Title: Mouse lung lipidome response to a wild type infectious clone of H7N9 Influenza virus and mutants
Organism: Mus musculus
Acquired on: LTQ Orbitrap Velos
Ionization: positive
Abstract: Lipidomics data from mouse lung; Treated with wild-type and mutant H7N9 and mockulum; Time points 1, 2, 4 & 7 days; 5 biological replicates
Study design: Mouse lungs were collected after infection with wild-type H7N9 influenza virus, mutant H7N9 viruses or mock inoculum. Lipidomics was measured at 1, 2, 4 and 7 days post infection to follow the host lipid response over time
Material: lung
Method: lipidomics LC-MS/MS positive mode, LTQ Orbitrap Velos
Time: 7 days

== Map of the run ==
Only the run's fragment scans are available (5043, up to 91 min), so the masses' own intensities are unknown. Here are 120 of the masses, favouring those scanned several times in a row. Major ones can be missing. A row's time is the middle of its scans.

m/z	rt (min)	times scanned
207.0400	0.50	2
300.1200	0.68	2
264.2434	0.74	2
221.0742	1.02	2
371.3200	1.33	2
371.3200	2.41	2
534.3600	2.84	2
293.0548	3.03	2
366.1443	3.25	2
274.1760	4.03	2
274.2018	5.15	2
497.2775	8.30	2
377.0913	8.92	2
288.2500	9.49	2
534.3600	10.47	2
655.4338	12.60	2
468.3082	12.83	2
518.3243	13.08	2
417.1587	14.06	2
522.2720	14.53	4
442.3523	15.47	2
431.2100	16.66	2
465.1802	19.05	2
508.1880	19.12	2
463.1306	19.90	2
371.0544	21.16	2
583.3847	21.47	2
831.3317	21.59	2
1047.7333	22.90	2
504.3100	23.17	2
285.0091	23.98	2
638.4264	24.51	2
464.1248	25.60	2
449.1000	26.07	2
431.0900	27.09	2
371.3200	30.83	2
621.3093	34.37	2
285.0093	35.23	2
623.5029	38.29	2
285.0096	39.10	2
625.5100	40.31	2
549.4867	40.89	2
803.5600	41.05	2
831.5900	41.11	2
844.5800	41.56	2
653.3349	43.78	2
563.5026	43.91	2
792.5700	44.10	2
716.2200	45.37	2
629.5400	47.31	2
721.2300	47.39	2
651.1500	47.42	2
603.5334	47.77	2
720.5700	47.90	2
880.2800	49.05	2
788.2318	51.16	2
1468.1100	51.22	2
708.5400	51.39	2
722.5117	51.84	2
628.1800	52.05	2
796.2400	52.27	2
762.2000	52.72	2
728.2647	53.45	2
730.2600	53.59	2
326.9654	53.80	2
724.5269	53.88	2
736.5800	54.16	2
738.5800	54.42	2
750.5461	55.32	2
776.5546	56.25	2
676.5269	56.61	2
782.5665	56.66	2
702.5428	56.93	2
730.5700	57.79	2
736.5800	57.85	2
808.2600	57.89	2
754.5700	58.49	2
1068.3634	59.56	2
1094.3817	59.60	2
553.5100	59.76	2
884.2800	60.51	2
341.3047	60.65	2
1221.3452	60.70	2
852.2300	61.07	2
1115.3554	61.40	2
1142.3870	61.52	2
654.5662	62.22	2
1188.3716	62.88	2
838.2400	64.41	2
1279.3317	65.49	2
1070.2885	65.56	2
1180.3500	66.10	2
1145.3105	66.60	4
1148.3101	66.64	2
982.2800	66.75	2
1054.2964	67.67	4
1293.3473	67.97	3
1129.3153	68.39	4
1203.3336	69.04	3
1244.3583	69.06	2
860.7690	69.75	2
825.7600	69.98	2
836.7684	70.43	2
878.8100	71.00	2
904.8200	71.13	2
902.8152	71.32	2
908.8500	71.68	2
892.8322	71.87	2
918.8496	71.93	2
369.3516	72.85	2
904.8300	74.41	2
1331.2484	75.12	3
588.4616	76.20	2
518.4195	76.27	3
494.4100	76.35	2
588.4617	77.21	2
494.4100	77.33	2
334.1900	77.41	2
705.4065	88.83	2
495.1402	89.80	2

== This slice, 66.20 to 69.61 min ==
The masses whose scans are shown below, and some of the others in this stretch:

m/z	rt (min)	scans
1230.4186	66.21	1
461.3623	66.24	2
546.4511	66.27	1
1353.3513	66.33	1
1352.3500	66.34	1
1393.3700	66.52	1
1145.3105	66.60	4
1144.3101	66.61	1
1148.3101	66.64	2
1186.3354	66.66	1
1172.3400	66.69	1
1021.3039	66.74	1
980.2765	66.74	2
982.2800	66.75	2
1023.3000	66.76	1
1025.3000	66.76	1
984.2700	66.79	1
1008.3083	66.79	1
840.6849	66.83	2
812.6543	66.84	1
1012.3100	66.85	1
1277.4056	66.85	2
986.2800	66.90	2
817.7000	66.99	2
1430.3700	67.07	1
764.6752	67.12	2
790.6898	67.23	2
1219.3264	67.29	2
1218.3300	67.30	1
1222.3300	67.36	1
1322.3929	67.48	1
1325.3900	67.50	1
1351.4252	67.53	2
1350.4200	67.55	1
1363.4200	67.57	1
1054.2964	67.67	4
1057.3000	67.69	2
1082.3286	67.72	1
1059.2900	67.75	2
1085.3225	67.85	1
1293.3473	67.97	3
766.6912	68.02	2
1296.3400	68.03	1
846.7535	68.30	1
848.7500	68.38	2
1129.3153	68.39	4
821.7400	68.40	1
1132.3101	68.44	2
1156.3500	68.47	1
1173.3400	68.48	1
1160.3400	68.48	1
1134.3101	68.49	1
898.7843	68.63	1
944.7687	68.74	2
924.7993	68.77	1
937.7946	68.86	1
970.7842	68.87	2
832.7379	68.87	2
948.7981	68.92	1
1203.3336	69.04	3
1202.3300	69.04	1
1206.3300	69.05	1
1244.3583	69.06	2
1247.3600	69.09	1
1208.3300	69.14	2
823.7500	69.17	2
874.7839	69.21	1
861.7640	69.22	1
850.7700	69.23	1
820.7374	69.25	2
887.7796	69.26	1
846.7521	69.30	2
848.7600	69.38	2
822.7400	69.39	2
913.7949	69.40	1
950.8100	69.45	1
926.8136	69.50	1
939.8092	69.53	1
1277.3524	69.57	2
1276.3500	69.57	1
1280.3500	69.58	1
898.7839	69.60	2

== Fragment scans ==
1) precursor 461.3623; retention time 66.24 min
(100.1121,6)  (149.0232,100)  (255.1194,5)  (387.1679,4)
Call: Ion C29H49O4+, likely [M+H]+ of C29H48O4; structure open. Likely class: Benzene and substituted derivatives.
Annotated peaks: 149.0232 C8H5O3+
Ranked candidates for C29H48O4 [M+H]+: 1-O-decyl 2-O-undecyl benzene-1,2-dicarboxylate, CCCCCCCCCCCOC(=O)c1ccccc1C(=O)OCCCCCCCCCC 16%; 2-henicosoxycarbonylbenzoic acid, CCCCCCCCCCCCCCCCCCCCCOC(=O)c1ccccc1C(=O)O 10%; 2-O-heptan-2-yl 1-O-tetradecyl benzene-1,2-dicarboxylate, CCCCCCCCCCCCCCOC(=O)c1ccccc1C(=O)OC(C)CCCCC 3%; other 71%

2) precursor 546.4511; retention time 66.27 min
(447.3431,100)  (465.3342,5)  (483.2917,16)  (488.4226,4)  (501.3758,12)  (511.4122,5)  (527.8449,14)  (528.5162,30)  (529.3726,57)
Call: Best ion formula, uncertain: C34H60NO4+. This scan alone may not settle the call.

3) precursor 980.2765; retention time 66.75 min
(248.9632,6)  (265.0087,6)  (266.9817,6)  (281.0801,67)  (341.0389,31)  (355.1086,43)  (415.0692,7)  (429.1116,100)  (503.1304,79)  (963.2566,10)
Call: Likely siloxane background ion. This scan alone may not settle the call.

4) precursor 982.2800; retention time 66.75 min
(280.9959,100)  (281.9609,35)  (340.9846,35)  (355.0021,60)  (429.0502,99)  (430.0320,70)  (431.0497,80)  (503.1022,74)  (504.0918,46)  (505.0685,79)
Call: Likely siloxane background ion. This scan alone may not settle the call.

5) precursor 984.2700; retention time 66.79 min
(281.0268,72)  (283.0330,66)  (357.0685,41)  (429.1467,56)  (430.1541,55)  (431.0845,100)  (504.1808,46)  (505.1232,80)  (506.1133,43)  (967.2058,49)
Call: Likely siloxane background ion. This scan alone may not settle the call.

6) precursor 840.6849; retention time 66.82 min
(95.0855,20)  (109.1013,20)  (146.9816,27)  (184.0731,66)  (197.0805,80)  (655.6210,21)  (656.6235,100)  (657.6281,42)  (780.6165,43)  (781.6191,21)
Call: Low-mass fragments fit 109.1013 C8H13+, 95.0855 C7H11+.

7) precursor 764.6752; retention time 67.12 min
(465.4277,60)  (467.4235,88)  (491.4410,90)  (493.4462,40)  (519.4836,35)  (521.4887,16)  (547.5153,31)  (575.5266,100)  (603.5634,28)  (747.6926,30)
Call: Best ion formula, uncertain: C47H90NO6+.

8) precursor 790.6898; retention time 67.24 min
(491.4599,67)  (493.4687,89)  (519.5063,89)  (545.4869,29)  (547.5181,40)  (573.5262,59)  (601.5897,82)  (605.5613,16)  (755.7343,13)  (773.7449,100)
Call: Composition C49H92NO6+; not identified further. This scan alone may not settle the call. Some main peaks are unassigned, so the spectrum may be mixed.

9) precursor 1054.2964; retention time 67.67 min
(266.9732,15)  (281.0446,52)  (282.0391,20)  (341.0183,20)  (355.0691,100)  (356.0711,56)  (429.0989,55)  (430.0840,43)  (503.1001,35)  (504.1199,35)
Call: Likely siloxane background ion. This scan alone may not settle the call.

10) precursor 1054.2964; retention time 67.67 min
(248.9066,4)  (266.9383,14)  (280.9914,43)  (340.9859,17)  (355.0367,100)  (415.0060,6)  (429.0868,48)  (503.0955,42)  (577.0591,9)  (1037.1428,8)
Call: Likely siloxane background ion. This scan alone may not settle the call.

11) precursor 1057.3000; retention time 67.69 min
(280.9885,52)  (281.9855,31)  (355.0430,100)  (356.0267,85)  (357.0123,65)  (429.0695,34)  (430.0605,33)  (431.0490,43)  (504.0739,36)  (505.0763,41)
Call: Likely siloxane background ion. This scan alone may not settle the call.

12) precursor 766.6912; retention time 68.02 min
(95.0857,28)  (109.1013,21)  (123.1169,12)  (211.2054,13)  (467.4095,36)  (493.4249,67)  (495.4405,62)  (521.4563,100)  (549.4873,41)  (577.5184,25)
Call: triacylglycerol; TG 44:1; C47H88O6; [M+NH4]+.
Annotated peaks: 577.5184 C37H69O4+ (C10H23NO2 lost); 549.4873 C35H65O4+; 521.4563 C33H61O4+; 495.4405 C31H59O4+; 493.4249 C31H57O4+; 467.4095 C29H55O4+; 211.2054 C14H27O+; 123.1169 C9H15+; 109.1013 C8H13+; 95.0857 C7H11+

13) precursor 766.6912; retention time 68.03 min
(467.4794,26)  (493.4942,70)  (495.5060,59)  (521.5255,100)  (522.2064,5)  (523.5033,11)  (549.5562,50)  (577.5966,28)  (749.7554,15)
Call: Best ion formula, uncertain: C47H92NO6+.

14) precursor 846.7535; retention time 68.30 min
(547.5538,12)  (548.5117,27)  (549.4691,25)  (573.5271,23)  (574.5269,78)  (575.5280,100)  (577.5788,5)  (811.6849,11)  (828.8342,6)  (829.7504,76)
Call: Best ion formula, uncertain: C53H100NO6+. Likely class: Glycerolipids.
Annotated peaks: 829.7504 C53H99NO5+•; 575.5280 C37H69NO3+•; 573.5271 C38H69O3+

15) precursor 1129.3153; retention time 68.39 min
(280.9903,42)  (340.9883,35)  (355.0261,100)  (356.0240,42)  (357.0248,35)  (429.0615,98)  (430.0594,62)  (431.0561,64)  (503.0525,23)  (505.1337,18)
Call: Likely siloxane background ion. This scan alone may not settle the call.

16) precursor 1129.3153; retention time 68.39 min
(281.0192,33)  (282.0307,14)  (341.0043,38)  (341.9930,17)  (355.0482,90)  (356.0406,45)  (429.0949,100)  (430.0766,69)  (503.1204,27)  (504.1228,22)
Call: Likely siloxane background ion. This scan alone may not settle the call.

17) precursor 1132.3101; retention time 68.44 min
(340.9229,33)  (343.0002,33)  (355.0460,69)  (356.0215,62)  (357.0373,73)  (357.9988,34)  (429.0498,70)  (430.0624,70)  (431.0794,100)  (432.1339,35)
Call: Likely siloxane background ion. This scan alone may not settle the call.

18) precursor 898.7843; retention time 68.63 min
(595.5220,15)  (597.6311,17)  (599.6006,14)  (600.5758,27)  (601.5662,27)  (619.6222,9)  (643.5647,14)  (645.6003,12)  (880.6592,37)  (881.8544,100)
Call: Best ion formula, uncertain: C57H104NO6+.

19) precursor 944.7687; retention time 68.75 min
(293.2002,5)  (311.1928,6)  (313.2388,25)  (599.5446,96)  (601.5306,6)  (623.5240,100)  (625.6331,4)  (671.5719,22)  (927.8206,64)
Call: Composition C61H102NO6+; not identified further. Likely class: Glycerolipids. This scan alone may not settle the call.
Annotated peaks: 623.5240 C38H71O6+; 599.5446 C43H69N+•; 313.2388 C18H33O4+

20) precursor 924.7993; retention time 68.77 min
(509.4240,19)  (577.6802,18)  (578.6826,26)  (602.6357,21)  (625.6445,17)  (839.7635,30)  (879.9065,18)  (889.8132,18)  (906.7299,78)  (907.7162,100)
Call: Best ion formula, uncertain: C59H106NO6+.

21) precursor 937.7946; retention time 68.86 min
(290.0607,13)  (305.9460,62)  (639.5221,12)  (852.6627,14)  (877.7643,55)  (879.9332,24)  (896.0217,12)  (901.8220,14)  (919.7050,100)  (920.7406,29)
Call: Best ion formula, uncertain: C59H105N2O6+. This ion alone may not settle the call.

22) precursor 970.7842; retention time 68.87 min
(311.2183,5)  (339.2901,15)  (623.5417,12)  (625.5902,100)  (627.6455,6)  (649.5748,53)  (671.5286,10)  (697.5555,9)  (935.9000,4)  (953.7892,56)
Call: Ion C63H104NO6+, likely [M+NH4]+ of C63H100O6; structure open. Likely class: Glycerolipids.
Annotated peaks: 697.5555 C48H73O3+; 671.5286 C45H69NO3+•; 649.5748 C41H77O5+; 627.6455 C44H83O+; 625.5902 C43H77O2+; 623.5417 C42H71O3+; 339.2901 C21H39O3+

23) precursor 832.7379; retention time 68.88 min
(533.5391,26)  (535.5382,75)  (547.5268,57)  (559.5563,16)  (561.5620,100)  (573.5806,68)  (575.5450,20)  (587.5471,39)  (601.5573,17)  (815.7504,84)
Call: Best ion formula, uncertain: C52H98NO6+.

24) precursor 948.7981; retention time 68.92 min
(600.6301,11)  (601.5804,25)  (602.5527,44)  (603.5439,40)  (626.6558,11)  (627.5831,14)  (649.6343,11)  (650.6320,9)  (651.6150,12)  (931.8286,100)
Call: Best ion formula, uncertain: C61H106NO6+.

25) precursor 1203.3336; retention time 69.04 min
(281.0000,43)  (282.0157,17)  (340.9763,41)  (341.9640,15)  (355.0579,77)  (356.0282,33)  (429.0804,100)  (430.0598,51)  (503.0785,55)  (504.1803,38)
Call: Likely siloxane background ion. This scan alone may not settle the call.

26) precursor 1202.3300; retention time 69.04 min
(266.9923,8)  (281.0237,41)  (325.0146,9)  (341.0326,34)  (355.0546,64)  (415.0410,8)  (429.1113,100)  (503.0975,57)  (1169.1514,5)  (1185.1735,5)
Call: Likely siloxane background ion. This scan alone may not settle the call.

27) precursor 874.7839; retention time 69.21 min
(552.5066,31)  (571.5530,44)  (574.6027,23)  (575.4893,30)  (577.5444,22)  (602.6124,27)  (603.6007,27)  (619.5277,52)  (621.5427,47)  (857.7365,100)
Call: Best ion formula, uncertain: C55H104NO6+.
Annotated peaks: 621.5427 C39H73O5+; 619.5277 C39H71O5+; 575.4893 C36H65NO4+•

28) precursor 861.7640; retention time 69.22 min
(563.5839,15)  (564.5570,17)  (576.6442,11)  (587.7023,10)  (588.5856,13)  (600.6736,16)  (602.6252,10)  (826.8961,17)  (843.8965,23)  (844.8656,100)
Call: Best ion formula, uncertain: C53H101N2O6+. This ion alone may not settle the call.

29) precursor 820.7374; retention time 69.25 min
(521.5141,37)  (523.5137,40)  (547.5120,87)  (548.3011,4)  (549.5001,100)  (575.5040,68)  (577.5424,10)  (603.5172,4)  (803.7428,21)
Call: Composition C51H98NO6+; not identified further.

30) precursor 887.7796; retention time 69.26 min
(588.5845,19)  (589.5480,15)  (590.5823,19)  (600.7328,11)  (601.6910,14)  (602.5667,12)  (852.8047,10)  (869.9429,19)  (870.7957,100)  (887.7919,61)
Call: Best ion formula, uncertain: C55H103N2O6+. This ion alone may not settle the call.

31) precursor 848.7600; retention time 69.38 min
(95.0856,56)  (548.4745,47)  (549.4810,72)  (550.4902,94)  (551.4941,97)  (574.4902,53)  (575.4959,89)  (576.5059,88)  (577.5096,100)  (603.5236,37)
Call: Best ion formula, uncertain: C53H100NO6+. The selected precursor is its M+2 isotope peak.

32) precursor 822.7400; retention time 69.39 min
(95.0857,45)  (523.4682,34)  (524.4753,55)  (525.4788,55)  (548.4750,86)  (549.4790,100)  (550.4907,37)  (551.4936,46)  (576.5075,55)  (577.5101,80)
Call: Low-mass fragments fit 95.0857 C7H11+.

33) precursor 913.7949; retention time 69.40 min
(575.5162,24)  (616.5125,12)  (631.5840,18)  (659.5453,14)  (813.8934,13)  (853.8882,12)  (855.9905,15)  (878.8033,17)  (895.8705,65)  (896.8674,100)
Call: Best ion formula, uncertain: C57H105N2O6+. This ion alone may not settle the call.

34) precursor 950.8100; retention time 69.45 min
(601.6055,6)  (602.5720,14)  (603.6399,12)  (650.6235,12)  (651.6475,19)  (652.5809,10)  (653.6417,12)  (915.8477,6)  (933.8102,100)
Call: Best ion formula, uncertain: C59H109NNaO6+. This ion alone may not settle the call.
Annotated peaks: 933.8102 C59H108NNaO5+•; 653.6417 C42H85O4+; 652.5809 C44H76O3+•; 602.5720 C36H76NO5+

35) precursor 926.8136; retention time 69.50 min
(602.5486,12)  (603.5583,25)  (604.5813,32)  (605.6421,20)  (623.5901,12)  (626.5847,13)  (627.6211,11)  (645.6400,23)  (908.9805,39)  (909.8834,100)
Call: Best ion formula, uncertain: C59H108NO6+.

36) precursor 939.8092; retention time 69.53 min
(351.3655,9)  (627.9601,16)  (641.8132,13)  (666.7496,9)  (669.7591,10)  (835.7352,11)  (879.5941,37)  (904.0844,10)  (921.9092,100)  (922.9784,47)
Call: Best ion formula, uncertain: C59H107N2O6+. This ion alone may not settle the call.

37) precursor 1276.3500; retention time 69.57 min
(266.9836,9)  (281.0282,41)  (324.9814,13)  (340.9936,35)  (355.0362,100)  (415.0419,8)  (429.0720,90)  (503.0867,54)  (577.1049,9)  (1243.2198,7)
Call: Likely siloxane background ion. This scan alone may not settle the call.

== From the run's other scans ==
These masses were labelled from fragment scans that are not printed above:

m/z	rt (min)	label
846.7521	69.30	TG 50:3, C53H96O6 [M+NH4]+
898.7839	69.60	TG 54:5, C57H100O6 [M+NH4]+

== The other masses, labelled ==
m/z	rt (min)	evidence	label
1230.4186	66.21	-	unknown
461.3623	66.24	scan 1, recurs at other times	probably C29H48O4 [M+H]+ (perhaps background, or a peak's tail)
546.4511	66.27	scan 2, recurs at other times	tentatively C34H60NO4+ (perhaps background, or a peak's tail)
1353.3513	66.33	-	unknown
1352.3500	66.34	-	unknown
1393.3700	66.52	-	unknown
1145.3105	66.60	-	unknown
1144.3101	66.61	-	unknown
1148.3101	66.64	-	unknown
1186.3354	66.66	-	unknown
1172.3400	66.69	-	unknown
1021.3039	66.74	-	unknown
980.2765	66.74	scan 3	probably a siloxane background ion
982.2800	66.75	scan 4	probably a siloxane background ion
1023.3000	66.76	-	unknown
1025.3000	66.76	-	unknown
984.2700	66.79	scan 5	probably a siloxane background ion
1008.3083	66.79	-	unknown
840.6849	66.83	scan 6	unknown
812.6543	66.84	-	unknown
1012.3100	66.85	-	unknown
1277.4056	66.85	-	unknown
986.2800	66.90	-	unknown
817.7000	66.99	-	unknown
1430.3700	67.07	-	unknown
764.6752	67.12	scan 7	tentatively C47H90NO6+
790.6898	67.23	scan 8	probably C49H92NO6+ (the spectrum may be mixed)
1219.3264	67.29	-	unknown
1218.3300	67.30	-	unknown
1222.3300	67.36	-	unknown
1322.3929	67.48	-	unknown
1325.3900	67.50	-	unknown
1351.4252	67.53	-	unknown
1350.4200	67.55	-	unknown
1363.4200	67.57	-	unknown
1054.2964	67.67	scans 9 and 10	probably a siloxane background ion
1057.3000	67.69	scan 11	probably a siloxane background ion
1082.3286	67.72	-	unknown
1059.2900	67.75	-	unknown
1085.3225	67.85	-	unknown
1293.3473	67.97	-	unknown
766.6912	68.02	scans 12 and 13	TG 44:1, C47H88O6 [M+NH4]+
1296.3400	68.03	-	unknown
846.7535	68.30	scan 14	tentatively C53H100NO6+
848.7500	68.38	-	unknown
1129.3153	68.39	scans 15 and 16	probably a siloxane background ion
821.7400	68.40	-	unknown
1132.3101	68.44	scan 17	probably a siloxane background ion
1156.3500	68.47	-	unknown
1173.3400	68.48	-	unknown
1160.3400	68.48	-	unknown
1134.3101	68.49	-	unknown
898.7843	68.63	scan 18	tentatively C57H104NO6+
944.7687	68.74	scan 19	probably C61H102NO6+
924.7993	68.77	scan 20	tentatively C59H106NO6+
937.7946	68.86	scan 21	tentatively C59H105N2O6+
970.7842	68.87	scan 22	probably C63H100O6 [M+NH4]+
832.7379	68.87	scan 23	tentatively C52H98NO6+
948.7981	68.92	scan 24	tentatively C61H106NO6+
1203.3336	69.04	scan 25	probably a siloxane background ion
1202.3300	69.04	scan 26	probably a siloxane background ion
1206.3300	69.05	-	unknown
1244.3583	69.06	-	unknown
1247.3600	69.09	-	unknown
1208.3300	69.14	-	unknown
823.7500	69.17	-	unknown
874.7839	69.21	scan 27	tentatively C55H104NO6+
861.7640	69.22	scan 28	tentatively C53H101N2O6+
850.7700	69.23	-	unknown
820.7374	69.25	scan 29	probably C51H98NO6+
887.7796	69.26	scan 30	tentatively C55H103N2O6+
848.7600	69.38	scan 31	perhaps an isotope peak of C53H100NO6+
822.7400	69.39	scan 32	unknown
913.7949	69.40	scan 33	tentatively C57H105N2O6+
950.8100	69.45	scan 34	tentatively C59H109NNaO6+
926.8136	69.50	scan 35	tentatively C59H108NO6+
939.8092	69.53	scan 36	tentatively C59H107N2O6+
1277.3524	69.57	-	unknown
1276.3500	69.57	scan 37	probably a siloxane background ion
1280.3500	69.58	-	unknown